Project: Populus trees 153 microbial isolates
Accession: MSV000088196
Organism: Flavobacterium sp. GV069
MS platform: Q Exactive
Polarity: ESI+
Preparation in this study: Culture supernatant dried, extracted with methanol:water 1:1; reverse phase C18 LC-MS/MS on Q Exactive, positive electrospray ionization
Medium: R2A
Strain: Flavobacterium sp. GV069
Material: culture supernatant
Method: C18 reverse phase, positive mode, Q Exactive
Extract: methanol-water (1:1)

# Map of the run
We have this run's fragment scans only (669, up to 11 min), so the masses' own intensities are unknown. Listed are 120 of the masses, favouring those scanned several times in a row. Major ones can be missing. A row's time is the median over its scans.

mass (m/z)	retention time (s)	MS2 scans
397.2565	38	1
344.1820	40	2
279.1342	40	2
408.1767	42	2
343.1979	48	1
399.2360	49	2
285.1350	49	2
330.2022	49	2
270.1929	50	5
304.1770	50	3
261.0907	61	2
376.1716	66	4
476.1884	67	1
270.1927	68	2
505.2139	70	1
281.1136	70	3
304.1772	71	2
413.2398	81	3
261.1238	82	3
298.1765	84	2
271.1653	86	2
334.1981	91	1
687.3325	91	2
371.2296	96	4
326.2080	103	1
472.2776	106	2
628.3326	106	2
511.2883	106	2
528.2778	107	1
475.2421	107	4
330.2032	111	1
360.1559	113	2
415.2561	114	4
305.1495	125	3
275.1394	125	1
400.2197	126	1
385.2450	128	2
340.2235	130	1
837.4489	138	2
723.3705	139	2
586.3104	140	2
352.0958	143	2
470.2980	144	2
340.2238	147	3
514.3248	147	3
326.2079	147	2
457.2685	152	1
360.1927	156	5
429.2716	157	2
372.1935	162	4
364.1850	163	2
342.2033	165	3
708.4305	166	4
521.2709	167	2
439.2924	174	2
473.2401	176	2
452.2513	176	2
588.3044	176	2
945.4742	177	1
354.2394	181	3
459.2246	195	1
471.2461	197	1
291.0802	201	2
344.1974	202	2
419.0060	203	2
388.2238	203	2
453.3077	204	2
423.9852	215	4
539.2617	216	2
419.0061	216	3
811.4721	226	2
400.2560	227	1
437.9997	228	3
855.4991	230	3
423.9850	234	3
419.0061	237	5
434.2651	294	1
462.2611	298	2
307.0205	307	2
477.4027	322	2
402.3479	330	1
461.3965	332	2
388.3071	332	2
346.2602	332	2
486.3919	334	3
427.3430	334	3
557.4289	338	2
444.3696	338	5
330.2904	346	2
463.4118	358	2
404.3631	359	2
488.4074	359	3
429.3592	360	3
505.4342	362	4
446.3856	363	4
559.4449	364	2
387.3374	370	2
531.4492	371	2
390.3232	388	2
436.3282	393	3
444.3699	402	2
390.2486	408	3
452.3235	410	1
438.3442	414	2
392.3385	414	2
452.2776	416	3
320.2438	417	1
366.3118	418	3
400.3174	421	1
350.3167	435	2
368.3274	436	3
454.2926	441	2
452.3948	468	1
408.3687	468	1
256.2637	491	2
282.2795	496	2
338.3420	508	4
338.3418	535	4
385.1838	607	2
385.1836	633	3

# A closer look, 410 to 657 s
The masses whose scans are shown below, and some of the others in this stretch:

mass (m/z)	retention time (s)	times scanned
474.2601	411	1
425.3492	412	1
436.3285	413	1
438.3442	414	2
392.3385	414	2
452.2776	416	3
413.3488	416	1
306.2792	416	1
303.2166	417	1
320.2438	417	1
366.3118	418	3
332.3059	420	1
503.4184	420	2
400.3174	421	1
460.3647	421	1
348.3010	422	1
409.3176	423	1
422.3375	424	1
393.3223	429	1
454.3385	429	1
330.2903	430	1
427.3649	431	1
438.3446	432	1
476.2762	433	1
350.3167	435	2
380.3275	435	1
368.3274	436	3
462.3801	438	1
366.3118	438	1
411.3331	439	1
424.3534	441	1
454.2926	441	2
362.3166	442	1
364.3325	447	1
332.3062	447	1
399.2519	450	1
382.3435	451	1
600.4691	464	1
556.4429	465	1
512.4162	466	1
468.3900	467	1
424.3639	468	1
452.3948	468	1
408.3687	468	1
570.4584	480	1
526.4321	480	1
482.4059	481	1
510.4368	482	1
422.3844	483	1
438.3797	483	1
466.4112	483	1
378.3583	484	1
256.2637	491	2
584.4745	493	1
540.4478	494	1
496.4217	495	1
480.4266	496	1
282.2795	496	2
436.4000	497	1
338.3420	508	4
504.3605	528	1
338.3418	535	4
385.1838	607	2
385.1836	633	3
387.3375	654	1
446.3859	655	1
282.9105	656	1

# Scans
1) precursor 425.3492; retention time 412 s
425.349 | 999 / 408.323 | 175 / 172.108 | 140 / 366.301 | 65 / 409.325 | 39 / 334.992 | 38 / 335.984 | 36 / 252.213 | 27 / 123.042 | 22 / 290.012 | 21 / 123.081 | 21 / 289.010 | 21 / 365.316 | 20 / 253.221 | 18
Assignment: C23H45N4O3+; most likely C23H44N4O3 as [M+H]+. No structure assigned.
Annotated peaks: 425.349 C23H45N4O3+ precursor; 408.323 C23H42N3O3+; 366.301 C22H40NO3+; 365.316 C22H41N2O2+; 172.108 C7H14N3O2+; 123.081 C8H11O+; 123.042 C5H5N3O+•

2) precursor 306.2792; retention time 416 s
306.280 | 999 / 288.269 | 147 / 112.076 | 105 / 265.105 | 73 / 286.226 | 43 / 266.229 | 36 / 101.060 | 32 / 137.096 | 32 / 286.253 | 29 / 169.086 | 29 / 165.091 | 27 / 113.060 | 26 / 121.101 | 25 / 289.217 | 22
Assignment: The ion is C20H36NO+.

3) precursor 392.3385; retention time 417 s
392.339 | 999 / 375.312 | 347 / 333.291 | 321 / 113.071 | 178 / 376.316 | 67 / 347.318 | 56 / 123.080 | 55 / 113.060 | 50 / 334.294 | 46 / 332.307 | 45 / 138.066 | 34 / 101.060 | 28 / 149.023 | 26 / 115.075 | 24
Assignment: Best ion formula, uncertain: C22H42N5O+.
Annotated peaks: 392.339 C22H42N5O+ precursor; 375.312 C22H39N4O+; 347.318 C21H39N4+; 333.291 C21H37N2O+; 332.307 C21H38N3+; 138.066 C6H8N3O+; 123.080 C8H11O+; 113.071 C5H9N2O+

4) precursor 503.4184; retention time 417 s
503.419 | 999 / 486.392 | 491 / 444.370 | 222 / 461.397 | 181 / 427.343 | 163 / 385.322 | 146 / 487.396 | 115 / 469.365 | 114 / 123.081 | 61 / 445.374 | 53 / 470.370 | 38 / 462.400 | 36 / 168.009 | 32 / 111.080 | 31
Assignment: Candidate ion formulas, none certain: C26H55N4O5+ 0.78. Assuming C26H55N4O5+: assigned product ions: 486.392 C26H52N3O5+, 461.397 C25H53N2O5+, 444.370 C25H50NO5+, 385.322 C25H41N2O+, 123.081 C8H11O+, 111.080 C7H11O+. Neutral losses: NH3 to 486.392.

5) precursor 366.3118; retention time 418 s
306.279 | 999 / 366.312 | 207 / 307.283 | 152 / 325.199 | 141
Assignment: C21H40N3O2+; most likely C21H39N3O2 as [M+H]+. No structure assigned.
Annotated peaks: 366.312 C21H40N3O2+ precursor; 306.279 C20H36NO+
Possible structures for C21H39N3O2 [M+H]+ (probability): C=C(CCC(C)C)C1CCC(C)(O)C2CCC(O)(CCNC(=N)N)C2C1 (in silico), p=8%; 2-[2-(carbamoylamino)ethenyl]octadec-9-enamide, CCCCCCCCC=CCCCCCCC(C=CNC(N)=O)C(N)=O, p=3%; other, p=89%

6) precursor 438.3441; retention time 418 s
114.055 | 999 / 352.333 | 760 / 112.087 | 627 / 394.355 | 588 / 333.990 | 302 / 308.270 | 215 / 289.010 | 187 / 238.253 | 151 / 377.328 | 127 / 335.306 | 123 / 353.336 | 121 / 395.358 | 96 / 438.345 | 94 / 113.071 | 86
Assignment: Best ion formula, uncertain: C23H44N5O3+.
Annotated peaks: 438.345 C23H44N5O3+ precursor; 394.355 C22H44N5O+; 377.328 C22H41N4O+; 352.333 C21H42N3O+; 335.306 C21H39N2O+; 308.270 C18H34N3O+; 238.253 C16H32N+; 114.055 C5H8NO2+; 113.071 C5H9N2O+; 112.087 C5H10N3+

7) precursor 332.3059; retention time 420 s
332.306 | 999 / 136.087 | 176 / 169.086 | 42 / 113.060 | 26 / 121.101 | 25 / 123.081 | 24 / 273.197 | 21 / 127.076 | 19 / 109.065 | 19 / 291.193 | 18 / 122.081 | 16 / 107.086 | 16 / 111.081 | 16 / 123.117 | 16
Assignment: Best ion formula, uncertain: C21H38N3+. Another ion of the same compound would help confirm this.
Annotated peaks: 332.306 C21H38N3+ precursor; 136.087 C7H10N3+; 123.117 C9H15+; 121.101 C9H13+; 107.086 C8H11+

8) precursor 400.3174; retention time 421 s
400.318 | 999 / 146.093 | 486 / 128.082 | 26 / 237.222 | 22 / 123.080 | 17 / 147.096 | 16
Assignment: Candidate ion formulas, none certain: C21H42N3O4+ 0.48. Fragments with one fitting formula: 146.093 C5H12N3O2+, 128.082 C5H10N3O+.

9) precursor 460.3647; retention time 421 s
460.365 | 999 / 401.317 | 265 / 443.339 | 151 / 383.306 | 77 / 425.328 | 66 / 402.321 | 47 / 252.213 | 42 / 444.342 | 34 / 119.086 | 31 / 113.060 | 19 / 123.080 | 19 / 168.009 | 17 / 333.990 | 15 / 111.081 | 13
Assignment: Best ion formula, uncertain: C26H46N5O2+.
Annotated peaks: 460.365 C26H46N5O2+ precursor; 443.339 C26H43N4O2+; 425.328 C26H41N4O+; 401.317 C25H41N2O2+; 383.306 C25H39N2O+; 123.080 C8H11O+; 119.086 C9H11+; 113.060 C6H9O2+; 111.081 C7H11O+

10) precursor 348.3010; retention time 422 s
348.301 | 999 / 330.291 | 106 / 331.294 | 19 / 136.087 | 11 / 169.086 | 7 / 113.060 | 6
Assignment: C21H38N3O+; most likely C21H37N3O as [M+H]+. No structure assigned.
Annotated peaks: 348.301 C21H38N3O+ precursor; 330.291 C21H36N3+; 136.087 C7H10N3+

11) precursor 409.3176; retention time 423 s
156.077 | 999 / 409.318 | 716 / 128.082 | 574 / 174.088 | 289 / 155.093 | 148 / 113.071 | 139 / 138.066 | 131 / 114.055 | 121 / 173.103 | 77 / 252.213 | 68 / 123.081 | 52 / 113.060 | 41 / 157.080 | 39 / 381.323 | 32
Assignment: C22H41N4O3+ fits the precursor's mass; [M+H]+ of C22H40N4O3. Structure not assigned.
Annotated peaks: 409.318 C22H41N4O3+ precursor; 174.088 C6H12N3O3+; 173.103 C6H13N4O2+; 156.077 C6H10N3O2+; 155.093 C6H11N4O+; 138.066 C6H8N3O+; 128.082 C5H10N3O+; 123.081 C8H11O+; 114.055 C5H8NO2+; 113.071 C5H9N2O+; 113.060 C6H9O2+

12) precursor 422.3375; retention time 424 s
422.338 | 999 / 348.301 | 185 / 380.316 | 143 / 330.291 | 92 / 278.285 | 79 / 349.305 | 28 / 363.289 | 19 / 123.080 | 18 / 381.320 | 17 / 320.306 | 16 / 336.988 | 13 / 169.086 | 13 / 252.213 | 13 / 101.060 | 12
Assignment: Candidate ion formulas, none certain: C24H44N3O3+ 0.53. The first would be C24H43N3O3 as [M+H]+. Assuming C24H44N3O3+: fragment formulas: 380.316 C23H42NO3+, 363.289 C23H39O3+, 348.301 C21H38N3O+, 330.291 C21H36N3+, 320.306 C20H38N3+, 278.285 C19H36N+, 169.086 C9H13O3+, 123.080 C8H11O+, 101.060 C5H9O2+.

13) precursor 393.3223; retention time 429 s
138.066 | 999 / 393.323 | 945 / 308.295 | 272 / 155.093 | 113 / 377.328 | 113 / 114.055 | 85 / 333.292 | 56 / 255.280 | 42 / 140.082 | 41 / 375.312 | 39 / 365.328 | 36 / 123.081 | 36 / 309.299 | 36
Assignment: The ion is C22H41N4O2+.
Annotated peaks: 393.323 C22H41N4O2+ precursor; 308.295 C20H38NO+; 255.280 C16H35N2+; 155.093 C6H11N4O+; 140.082 C6H10N3O+; 138.066 C6H8N3O+; 114.055 C5H8NO2+

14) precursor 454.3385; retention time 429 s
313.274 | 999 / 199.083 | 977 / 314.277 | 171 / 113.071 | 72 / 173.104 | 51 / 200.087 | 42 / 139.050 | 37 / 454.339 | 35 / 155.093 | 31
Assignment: Candidate ion formulas, none certain: C23H44N5O4+ 0.21. Fragments with one fitting formula: 173.104 C6H13N4O2+, 113.071 C5H9N2O+.

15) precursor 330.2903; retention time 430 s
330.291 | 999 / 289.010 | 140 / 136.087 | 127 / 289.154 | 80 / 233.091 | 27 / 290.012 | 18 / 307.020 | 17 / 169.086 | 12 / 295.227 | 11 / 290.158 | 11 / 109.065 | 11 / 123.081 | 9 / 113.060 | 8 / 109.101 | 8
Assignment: Best ion formula, uncertain: C21H36N3+. Another ion of the same compound would help confirm this.

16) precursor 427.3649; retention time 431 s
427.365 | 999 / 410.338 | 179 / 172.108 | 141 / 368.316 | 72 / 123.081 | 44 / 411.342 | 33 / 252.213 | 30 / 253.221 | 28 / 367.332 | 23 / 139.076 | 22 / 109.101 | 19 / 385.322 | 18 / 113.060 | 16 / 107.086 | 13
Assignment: C23H47N4O3+; most likely C23H46N4O3 as [M+H]+. No structure assigned. This scan alone may not settle the call.
Annotated peaks: 427.365 C23H47N4O3+ precursor; 410.338 C23H44N3O3+; 368.316 C22H42NO3+; 367.332 C22H43N2O2+; 172.108 C7H14N3O2+; 139.076 C8H11O2+; 123.081 C8H11O+; 113.060 C6H9O2+; 109.101 C8H13+; 107.086 C8H11+

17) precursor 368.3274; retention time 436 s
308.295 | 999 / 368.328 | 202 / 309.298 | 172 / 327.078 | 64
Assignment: Best ion formula, uncertain: C21H42N3O2+.
Annotated peaks: 368.328 C21H42N3O2+ precursor; 308.295 C20H38NO+

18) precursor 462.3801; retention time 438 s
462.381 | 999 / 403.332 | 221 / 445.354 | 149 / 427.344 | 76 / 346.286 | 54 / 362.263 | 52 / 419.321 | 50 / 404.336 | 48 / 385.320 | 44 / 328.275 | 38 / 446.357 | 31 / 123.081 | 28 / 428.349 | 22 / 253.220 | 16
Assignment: C26H48N5O2+; most likely C26H47N5O2 as [M+H]+. No structure assigned.
Annotated peaks: 462.381 C26H48N5O2+ precursor; 445.354 C26H45N4O2+; 427.344 C26H43N4O+; 403.332 C25H43N2O2+; 385.320 C23H39N5+•; 346.286 C21H36N3O+; 328.275 C21H34N3+; 123.081 C8H11O+
Possible structures for C26H47N5O2 [M+H]+ (probability): CCCCCCCCC(CCCCC)CCC(NC1=NC=CC1)C(=CC(=O)O)CN=C(N)N, p=5%; CCCCCCCCC(CCC(C)C)CCC(NC1=NC=CC1)C(=CC(=O)O)CN=C(N)N, p=5%; other, p=90%

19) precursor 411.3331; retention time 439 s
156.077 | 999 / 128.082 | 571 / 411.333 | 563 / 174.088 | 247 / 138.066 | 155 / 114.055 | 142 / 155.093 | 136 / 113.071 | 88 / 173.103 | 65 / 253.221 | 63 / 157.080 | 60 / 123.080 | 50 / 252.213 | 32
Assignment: Best ion formula, uncertain: C22H43N4O3+.
Annotated peaks: 411.333 C22H43N4O3+ precursor; 174.088 C6H12N3O3+; 173.103 C6H13N4O2+; 156.077 C6H10N3O2+; 155.093 C6H11N4O+; 138.066 C6H8N3O+; 128.082 C5H10N3O+; 123.080 C8H11O+; 114.055 C5H8NO2+; 113.071 C5H9N2O+

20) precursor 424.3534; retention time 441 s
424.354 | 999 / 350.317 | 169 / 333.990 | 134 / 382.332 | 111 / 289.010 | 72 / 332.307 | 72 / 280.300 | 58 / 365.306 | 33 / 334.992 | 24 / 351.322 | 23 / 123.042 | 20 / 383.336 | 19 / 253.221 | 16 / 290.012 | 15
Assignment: No annotation.

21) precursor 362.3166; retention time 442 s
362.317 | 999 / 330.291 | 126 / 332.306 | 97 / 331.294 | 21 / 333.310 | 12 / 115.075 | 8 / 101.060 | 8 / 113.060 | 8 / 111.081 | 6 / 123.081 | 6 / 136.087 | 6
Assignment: Best ion formula, uncertain: C22H40N3O+.
Annotated peaks: 362.317 C22H40N3O+ precursor; 332.306 C21H38N3+; 330.291 C21H36N3+; 136.087 C7H10N3+; 123.081 C8H11O+; 111.081 C7H11O+

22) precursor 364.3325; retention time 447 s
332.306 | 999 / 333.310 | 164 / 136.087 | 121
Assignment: Best ion formula, uncertain: C22H42N3O+.
Annotated peaks: 332.306 C21H38N3+; 136.087 C7H10N3+

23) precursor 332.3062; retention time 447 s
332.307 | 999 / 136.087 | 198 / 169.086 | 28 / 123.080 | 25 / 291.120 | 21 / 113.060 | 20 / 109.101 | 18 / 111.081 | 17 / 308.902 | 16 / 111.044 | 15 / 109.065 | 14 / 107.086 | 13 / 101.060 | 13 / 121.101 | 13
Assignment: Fragments with one fitting formula: 136.087 C7H10N3+, 123.080 C8H11O+, 121.101 C9H13+, 113.060 C6H9O2+, 111.081 C7H11O+, 111.044 C6H7O2+, 109.101 C8H13+, 109.065 C7H9O+, 107.086 C8H11+, 101.060 C5H9O2+.

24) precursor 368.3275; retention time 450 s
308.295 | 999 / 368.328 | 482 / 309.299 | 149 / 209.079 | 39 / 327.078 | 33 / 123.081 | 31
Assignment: Candidate ion formulas, none certain: C21H42N3O2+ 0.22.

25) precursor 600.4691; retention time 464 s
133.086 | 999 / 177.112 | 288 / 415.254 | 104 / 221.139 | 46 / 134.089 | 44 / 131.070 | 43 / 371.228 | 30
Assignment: [M+NH4]+ of C30H62O10; probably Polidocanol, CCCCCCCCCCCCOCCOCCOCCOCCOCCOCCOCCOCCOCCO or a near isomer. Class: Organooxygen compounds.
Annotated peaks: 415.254 C18H39O10+; 221.139 C10H21O5+; 177.112 C8H17O4+; 133.086 C6H13O3+; 131.070 C6H11O3+

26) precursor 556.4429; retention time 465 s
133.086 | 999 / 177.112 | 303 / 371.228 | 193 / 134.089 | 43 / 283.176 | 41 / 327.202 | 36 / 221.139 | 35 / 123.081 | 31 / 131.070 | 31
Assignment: [M+NH4]+ of C28H58O9; a weak lead is Octaethylene glycol monododecyl ether, CCCCCCCCCCCCOCCOCCOCCOCCOCCOCCOCCOCCO or something close to it.
Annotated peaks: 371.228 C16H35O9+; 283.176 C12H27O7+; 177.112 C8H17O4+; 133.086 C6H13O3+

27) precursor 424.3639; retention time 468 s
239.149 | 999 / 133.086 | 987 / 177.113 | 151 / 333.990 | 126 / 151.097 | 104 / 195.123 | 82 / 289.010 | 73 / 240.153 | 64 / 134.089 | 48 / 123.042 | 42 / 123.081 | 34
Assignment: [M+NH4]+ of C22H46O6; probably Laureth-5, CCCCCCCCCCCCOCCOCCOCCOCCOCCO or a near isomer.
Annotated peaks: 239.149 C10H23O6+; 195.123 C8H19O5+; 151.097 C6H15O4+
Possible structures for C22H46O6 [M+NH4]+ (probability): Laureth-5, CCCCCCCCCCCCOCCOCCOCCOCCOCCO, p=44%; CCCCCCCCCCC(C)OCCOCCOCCOCCOCCO, p=17%; CCCCCCCCCC(CC)OCCOCCOCCOCCOCCO, p=4%; CCCCCCCC(CCCC)OCCOCCOCCOCCOCCO, p=3%; other, p=32%

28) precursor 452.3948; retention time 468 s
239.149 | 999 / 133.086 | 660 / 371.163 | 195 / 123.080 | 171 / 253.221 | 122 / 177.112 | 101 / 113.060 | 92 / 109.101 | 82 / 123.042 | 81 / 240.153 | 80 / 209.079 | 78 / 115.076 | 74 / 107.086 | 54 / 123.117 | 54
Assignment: C24H54NO6+; most likely C24H50O6 as [M+NH4]+. No structure assigned. Class: Organooxygen compounds.
Annotated peaks: 239.149 C10H23O6+; 123.117 C9H15+; 123.080 C8H11O+; 115.076 C6H11O2+; 113.060 C6H9O2+; 109.101 C8H13+; 107.086 C8H11+

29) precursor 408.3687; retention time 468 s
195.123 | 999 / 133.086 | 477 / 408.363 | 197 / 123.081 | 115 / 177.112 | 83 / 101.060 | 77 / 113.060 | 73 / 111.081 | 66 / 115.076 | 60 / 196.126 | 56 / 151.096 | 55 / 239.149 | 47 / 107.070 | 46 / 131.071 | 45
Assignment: [M+NH4]+ of C22H46O5; a weak lead is 2-[2-[2-(2-tetradecoxyethoxy)ethoxy]ethoxy]ethanol, CCCCCCCCCCCCCCOCCOCCOCCOCCO or something close to it.
Annotated peaks: 195.123 C8H19O5+; 151.096 C6H15O4+; 131.071 C6H11O3+; 123.081 C8H11O+; 115.076 C6H11O2+; 113.060 C6H9O2+; 111.081 C7H11O+; 107.070 C4H11O3+; 101.060 C5H9O2+

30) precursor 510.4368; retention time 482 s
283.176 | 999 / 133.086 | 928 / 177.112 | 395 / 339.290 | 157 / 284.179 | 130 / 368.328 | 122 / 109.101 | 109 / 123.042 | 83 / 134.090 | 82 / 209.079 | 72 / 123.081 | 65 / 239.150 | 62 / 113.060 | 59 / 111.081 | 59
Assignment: C27H60NO7+; most likely C27H56O7 as [M+NH4]+. No structure assigned.
Annotated peaks: 283.176 C12H27O7+; 239.150 C10H23O6+; 123.081 C8H11O+; 113.060 C6H9O2+; 111.081 C7H11O+; 109.101 C8H13+
Possible structures for C27H56O7 [M+NH4]+ (probability): CCCCCCCCCCCCCCCOCCOCCOCCOCCOCCOCCO, p=33%; CCCCCCCCCCCCCC(C)OCCOCCOCCOCCOCCOCCO (in silico), p=6%; other, p=61%

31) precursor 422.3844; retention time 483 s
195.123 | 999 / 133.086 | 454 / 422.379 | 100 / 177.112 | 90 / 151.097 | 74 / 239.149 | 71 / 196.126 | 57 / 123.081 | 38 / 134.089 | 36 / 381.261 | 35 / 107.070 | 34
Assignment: C23H52NO5+; most likely C23H48O5 as [M+NH4]+. No structure assigned.
Annotated peaks: 195.123 C8H19O5+; 151.097 C6H15O4+
Possible structures for C23H48O5 [M+NH4]+ (probability): 2-[2-[2-(2-pentadecoxyethoxy)ethoxy]ethoxy]ethanol, CCCCCCCCCCCCCCCOCCOCCOCCOCCO, p=48%; other, p=52%

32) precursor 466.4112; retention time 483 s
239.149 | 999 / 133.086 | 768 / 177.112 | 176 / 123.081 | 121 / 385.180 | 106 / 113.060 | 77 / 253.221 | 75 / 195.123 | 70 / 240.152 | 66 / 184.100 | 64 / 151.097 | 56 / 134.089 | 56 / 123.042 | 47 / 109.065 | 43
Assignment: Best ion formula, uncertain: C25H56NO6+.
Annotated peaks: 239.149 C10H23O6+; 195.123 C8H19O5+; 151.097 C6H15O4+; 123.081 C8H11O+; 113.060 C6H9O2+; 109.065 C7H9O+
Possible structures for C25H52O6 [M+NH4]+ (probability): CCCCCCCCCCCCCCCOCCOCCOCCOCCOCCO, p=22%; CCCCCCCCCCCCCC(C)OCCOCCOCCOCCOCCO (in silico), p=3%; other, p=75%

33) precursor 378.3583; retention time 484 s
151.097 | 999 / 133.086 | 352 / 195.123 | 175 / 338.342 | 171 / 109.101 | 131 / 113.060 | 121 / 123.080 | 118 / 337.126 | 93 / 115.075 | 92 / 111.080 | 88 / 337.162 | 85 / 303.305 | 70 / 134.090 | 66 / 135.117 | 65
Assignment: [M+NH4]+ of C21H44O4; a weak lead is 2-[2-(2-pentadecoxyethoxy)ethoxy]ethanol, CCCCCCCCCCCCCCCOCCOCCOCCO or something close to it.
Annotated peaks: 151.097 C6H15O4+; 135.117 C10H15+; 123.080 C8H11O+; 115.075 C6H11O2+; 113.060 C6H9O2+; 111.080 C7H11O+; 109.101 C8H13+

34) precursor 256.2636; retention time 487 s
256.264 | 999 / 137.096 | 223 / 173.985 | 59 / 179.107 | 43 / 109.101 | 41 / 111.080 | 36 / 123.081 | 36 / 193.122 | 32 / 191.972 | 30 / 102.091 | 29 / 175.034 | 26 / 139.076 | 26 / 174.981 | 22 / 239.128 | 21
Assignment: The ion is C16H34NO+. Possibly formed in the source.

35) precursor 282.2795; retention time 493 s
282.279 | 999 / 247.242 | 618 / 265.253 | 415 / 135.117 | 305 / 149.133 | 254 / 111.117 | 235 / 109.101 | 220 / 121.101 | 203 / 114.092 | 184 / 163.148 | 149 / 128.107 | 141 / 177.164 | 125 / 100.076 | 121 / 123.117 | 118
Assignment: Tentatively the lipid FA 18:1 amide (C18H35NO, [M+H]+).
Annotated peaks: 282.279 C18H36NO+ precursor; 265.253 C18H33O+; 247.242 C18H31+; 149.133 C11H17+; 135.117 C10H15+; 128.107 C7H14NO+; 123.117 C9H15+; 121.101 C9H13+; 114.092 C6H12NO+; 111.117 C8H15+; 109.101 C8H13+; 100.076 C5H10NO+

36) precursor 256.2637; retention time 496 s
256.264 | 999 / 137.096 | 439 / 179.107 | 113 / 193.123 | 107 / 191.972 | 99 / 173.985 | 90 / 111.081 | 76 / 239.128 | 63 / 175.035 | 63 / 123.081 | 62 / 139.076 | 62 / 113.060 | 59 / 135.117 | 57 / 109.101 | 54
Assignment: The ion is C16H34NO+. Possibly formed in the source.

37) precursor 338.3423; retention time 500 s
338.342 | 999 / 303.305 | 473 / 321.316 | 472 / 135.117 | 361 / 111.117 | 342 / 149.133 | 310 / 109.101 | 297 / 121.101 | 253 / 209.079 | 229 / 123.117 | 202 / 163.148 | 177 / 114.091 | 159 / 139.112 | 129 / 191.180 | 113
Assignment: Tentatively the lipid FA 22:1 amide (C22H43NO, [M+H]+).
Annotated peaks: 338.342 C22H44NO+ precursor; 321.316 C22H41O+; 303.305 C22H39+; 163.148 C12H19+; 149.133 C11H17+; 139.112 C9H15O+; 135.117 C10H15+; 123.117 C9H15+; 121.101 C9H13+; 114.091 C6H12NO+; 111.117 C8H15+; 109.101 C8H13+

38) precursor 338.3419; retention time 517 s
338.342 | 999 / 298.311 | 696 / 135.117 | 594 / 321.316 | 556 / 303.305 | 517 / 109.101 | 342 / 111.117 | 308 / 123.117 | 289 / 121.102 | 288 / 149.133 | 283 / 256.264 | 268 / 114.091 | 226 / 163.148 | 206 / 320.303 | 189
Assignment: Likely the lipid FA 22:1 amide (C22H43NO, [M+H]+).
Annotated peaks: 338.342 C22H44NO+ precursor; 321.316 C22H41O+; 303.305 C22H39+; 298.311 C19H40NO+; 256.264 C16H34NO+; 163.148 C12H19+; 149.133 C11H17+; 135.117 C10H15+; 123.117 C9H15+; 121.102 C9H13+; 114.091 C6H12NO+; 111.117 C8H15+; 109.101 C8H13+

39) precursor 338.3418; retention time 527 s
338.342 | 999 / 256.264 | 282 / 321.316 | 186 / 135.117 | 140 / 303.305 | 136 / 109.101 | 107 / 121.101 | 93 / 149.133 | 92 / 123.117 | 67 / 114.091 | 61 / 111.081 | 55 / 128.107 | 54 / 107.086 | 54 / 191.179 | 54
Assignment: C22H44NO+; most likely C22H43NO as [M+H]+. No structure assigned.
Annotated peaks: 338.342 C22H44NO+ precursor; 321.316 C22H41O+; 303.305 C22H39+; 256.264 C16H34NO+; 149.133 C11H17+; 135.117 C10H15+; 128.107 C7H14NO+; 123.117 C9H15+; 121.101 C9H13+; 114.091 C6H12NO+; 111.081 C7H11O+; 109.101 C8H13+; 107.086 C8H11+

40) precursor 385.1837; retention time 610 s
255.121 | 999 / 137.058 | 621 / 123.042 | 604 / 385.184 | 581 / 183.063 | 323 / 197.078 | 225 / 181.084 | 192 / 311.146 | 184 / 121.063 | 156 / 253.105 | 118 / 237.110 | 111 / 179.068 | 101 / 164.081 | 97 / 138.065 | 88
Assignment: Best ion formula, uncertain: C17H30NaO8+.
Annotated peaks: 385.184 C17H30NaO8+ precursor; 311.146 C14H24NaO6+; 255.121 C11H20NaO5+; 253.105 C11H18NaO5+; 237.110 C11H18NaO4+; 197.078 C8H14NaO4+; 183.063 C7H12NaO4+; 181.084 C8H14NaO3+; 179.068 C8H12NaO3+; 137.058 C6H10NaO2+; 123.042 C5H8NaO2+; 121.063 C6H10NaO+

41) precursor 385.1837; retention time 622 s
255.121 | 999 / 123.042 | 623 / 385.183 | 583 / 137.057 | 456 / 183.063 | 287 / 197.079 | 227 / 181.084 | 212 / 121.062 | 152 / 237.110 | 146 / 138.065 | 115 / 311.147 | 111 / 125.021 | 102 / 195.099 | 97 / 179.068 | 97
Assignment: Best ion formula, uncertain: C17H30NaO8+.
Annotated peaks: 385.183 C17H30NaO8+ precursor; 311.147 C14H24NaO6+; 255.121 C11H20NaO5+; 237.110 C11H18NaO4+; 197.079 C8H14NaO4+; 195.099 C9H16NaO3+; 183.063 C7H12NaO4+; 181.084 C8H14NaO3+; 179.068 C8H12NaO3+; 137.057 C6H10NaO2+; 125.021 C4H6NaO3+; 123.042 C5H8NaO2+; 121.062 C6H10NaO+

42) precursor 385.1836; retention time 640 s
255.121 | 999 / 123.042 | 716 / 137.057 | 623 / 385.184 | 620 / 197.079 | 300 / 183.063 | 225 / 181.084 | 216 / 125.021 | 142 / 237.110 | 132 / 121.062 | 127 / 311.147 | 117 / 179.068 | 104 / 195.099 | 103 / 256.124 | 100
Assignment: Best ion formula, uncertain: C17H30NaO8+.
Annotated peaks: 385.184 C17H30NaO8+ precursor; 311.147 C14H24NaO6+; 255.121 C11H20NaO5+; 237.110 C11H18NaO4+; 197.079 C8H14NaO4+; 195.099 C9H16NaO3+; 183.063 C7H12NaO4+; 181.084 C8H14NaO3+; 179.068 C8H12NaO3+; 137.057 C6H10NaO2+; 125.021 C4H6NaO3+; 123.042 C5H8NaO2+; 121.062 C6H10NaO+

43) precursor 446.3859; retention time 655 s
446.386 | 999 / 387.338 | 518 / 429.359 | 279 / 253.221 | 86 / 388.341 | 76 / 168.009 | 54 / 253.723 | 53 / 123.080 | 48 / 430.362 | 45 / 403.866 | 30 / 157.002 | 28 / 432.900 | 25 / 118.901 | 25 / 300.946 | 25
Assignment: Best ion formula, uncertain: C26H48N5O+.
Annotated peaks: 446.386 C26H48N5O+ precursor; 429.359 C26H45N4O+; 387.338 C25H43N2O+; 123.080 C8H11O+

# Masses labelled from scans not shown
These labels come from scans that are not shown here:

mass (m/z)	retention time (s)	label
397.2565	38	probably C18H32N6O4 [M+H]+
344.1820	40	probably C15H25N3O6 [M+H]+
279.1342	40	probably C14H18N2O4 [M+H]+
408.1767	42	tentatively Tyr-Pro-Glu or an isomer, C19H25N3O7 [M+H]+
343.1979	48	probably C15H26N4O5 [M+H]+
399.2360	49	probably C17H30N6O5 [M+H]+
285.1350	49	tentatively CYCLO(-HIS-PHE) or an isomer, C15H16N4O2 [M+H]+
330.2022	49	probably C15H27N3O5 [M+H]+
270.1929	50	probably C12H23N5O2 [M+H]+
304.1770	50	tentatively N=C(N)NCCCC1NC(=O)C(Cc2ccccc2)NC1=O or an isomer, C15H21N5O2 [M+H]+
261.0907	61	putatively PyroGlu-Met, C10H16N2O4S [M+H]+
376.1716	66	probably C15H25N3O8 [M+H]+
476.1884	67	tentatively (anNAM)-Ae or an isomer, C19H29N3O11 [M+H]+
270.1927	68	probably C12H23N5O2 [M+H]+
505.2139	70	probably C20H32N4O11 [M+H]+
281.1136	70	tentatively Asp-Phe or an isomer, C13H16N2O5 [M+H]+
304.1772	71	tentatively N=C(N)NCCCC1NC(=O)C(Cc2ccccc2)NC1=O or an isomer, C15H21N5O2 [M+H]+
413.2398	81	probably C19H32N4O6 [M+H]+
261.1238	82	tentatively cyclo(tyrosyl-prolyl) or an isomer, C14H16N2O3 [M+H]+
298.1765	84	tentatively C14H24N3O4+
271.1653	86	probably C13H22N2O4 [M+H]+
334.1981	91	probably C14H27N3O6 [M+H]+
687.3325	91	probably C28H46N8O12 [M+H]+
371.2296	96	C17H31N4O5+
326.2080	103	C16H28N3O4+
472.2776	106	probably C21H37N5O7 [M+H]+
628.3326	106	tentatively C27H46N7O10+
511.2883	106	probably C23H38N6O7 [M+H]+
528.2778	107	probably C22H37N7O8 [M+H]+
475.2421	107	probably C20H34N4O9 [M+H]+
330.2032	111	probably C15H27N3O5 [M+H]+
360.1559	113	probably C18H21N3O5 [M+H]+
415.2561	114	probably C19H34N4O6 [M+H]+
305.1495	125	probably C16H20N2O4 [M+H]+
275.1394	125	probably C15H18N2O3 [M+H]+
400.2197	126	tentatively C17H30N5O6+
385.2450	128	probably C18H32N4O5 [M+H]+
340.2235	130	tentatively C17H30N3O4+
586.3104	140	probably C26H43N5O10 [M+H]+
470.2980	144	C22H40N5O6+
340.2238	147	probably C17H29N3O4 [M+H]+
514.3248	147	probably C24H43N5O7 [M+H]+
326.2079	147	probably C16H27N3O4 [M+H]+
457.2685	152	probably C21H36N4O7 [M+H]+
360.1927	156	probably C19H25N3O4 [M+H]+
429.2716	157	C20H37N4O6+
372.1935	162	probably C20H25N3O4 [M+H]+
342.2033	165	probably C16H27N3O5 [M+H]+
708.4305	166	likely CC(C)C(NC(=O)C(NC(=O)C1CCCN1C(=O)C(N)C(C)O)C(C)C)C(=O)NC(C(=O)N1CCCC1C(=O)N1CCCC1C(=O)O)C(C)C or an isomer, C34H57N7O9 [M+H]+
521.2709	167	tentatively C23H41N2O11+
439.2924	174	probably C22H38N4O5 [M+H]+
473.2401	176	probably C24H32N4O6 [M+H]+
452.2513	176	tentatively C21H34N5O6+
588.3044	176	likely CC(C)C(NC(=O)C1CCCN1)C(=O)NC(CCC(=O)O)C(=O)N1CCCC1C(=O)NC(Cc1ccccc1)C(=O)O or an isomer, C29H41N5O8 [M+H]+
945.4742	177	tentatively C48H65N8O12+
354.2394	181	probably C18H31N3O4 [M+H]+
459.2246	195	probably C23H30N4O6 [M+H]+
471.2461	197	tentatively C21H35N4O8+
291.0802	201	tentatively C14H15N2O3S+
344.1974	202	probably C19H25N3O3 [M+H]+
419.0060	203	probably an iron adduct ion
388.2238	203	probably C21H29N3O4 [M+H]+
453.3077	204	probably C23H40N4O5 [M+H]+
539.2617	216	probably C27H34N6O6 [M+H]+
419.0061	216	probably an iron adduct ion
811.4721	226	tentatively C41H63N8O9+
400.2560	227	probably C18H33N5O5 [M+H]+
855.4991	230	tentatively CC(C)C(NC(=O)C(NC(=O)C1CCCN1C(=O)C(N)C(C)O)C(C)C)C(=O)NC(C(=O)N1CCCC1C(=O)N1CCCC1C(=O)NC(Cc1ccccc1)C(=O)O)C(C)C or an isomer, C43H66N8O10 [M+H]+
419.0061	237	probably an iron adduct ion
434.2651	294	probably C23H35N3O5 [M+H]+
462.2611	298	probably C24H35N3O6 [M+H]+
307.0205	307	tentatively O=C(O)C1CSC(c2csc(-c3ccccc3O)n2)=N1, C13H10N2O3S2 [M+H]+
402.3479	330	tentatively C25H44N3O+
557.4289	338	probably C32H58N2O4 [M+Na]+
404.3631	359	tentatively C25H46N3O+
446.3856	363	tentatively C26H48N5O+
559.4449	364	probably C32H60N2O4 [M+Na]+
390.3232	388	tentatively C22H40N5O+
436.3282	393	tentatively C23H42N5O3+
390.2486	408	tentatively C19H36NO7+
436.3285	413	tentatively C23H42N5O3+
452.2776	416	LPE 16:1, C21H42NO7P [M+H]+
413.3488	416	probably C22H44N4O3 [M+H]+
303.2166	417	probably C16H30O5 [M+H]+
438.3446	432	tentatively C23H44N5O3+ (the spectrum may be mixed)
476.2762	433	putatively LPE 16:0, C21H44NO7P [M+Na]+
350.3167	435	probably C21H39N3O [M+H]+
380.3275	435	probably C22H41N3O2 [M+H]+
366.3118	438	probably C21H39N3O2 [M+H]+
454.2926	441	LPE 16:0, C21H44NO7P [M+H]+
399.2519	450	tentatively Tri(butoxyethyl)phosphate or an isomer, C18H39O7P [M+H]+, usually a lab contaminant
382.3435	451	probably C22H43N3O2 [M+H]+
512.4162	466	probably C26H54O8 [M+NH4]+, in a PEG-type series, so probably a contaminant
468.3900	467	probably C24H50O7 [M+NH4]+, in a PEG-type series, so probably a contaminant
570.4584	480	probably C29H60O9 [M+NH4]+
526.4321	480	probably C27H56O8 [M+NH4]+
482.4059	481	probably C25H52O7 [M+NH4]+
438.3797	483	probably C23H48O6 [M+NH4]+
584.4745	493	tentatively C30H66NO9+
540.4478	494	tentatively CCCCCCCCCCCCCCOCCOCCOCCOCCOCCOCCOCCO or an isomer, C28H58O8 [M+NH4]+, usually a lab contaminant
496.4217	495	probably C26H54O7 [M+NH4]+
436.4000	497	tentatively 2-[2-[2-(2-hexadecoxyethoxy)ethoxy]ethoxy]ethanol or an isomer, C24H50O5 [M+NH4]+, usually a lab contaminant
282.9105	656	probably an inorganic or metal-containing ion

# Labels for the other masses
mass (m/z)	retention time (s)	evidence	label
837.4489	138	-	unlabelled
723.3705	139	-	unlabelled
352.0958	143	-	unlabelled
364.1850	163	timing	probably [M+Na]+ of the molecule that gives 342.2033 (C16H27N3O5)
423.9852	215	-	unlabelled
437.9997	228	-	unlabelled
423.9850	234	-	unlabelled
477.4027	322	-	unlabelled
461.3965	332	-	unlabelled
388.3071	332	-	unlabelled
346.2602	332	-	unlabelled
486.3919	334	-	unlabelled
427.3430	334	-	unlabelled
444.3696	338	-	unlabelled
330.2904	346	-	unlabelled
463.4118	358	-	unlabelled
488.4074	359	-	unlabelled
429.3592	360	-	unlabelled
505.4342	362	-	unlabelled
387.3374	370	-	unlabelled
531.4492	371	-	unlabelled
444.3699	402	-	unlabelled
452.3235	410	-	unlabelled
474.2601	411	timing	probably [M+Na]+ of the molecule that gives 452.2776 (LPE 16:1)
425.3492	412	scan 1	probably C23H44N4O3 [M+H]+
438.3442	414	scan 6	tentatively C23H44N5O3+
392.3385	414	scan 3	tentatively C22H42N5O+
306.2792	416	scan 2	probably C20H36NO+
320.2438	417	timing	probably [M+NH4]+ of the molecule that gives 303.2166 (C16H30O5)
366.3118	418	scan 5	probably C21H39N3O2 [M+H]+
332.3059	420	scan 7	tentatively C21H38N3+
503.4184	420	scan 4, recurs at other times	unlabelled (perhaps background, or a peak's tail)
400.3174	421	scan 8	unlabelled
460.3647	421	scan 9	tentatively C26H46N5O2+
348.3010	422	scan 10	probably C21H37N3O [M+H]+
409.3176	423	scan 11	probably C22H40N4O3 [M+H]+
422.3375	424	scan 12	unlabelled
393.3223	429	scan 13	C22H41N4O2+
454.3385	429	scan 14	unlabelled
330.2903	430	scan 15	tentatively C21H36N3+
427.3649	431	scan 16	probably C23H46N4O3 [M+H]+
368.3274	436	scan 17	tentatively C21H42N3O2+
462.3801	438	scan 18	probably C26H47N5O2 [M+H]+
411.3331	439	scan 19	tentatively C22H43N4O3+
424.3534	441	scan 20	unlabelled
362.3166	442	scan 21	tentatively C22H40N3O+
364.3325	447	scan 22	tentatively C22H42N3O+
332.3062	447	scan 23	unlabelled
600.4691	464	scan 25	likely Polidocanol or an isomer, C30H62O10 [M+NH4]+, usually a lab contaminant
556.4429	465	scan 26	tentatively Octaethylene glycol monododecyl ether or an isomer, C28H58O9 [M+NH4]+, usually a lab contaminant
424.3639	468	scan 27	likely Laureth-5 or an isomer, C22H46O6 [M+NH4]+, usually a lab contaminant
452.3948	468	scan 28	probably C24H50O6 [M+NH4]+
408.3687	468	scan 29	tentatively 2-[2-[2-(2-tetradecoxyethoxy)ethoxy]ethoxy]ethanol or an isomer, C22H46O5 [M+NH4]+, usually a lab contaminant
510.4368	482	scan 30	probably C27H56O7 [M+NH4]+
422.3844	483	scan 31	probably C23H48O5 [M+NH4]+
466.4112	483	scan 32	tentatively C25H56NO6+
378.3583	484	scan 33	tentatively 2-[2-(2-pentadecoxyethoxy)ethoxy]ethanol or an isomer, C21H44O4 [M+NH4]+, usually a lab contaminant
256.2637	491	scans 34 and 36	probably C16H34NO+
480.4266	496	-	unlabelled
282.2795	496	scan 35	tentatively FA 18:1 amide, C18H35NO [M+H]+, usually a lab contaminant
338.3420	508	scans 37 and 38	likely FA 22:1 amide, C22H43NO [M+H]+, usually a lab contaminant
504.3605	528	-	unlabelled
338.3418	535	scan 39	probably C22H43NO [M+H]+
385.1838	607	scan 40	tentatively C17H30NaO8+
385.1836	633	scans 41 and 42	tentatively C17H30NaO8+
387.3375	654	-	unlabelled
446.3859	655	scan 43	tentatively C26H48N5O+

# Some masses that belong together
- At 165 s, 2 masses probably come from one molecule, C16H27N3O5: 342.2033 [M+H]+ and 364.1850 [M+Na]+.
- At 416 s, 2 masses probably come from one molecule, LPE 16:1 (C21H42NO7P): 452.2776 [M+H]+ and 474.2601 [M+Na]+.
- At 417 s, 2 masses probably come from one molecule, C16H30O5: 303.2166 [M+H]+ and 320.2438 [M+NH4]+.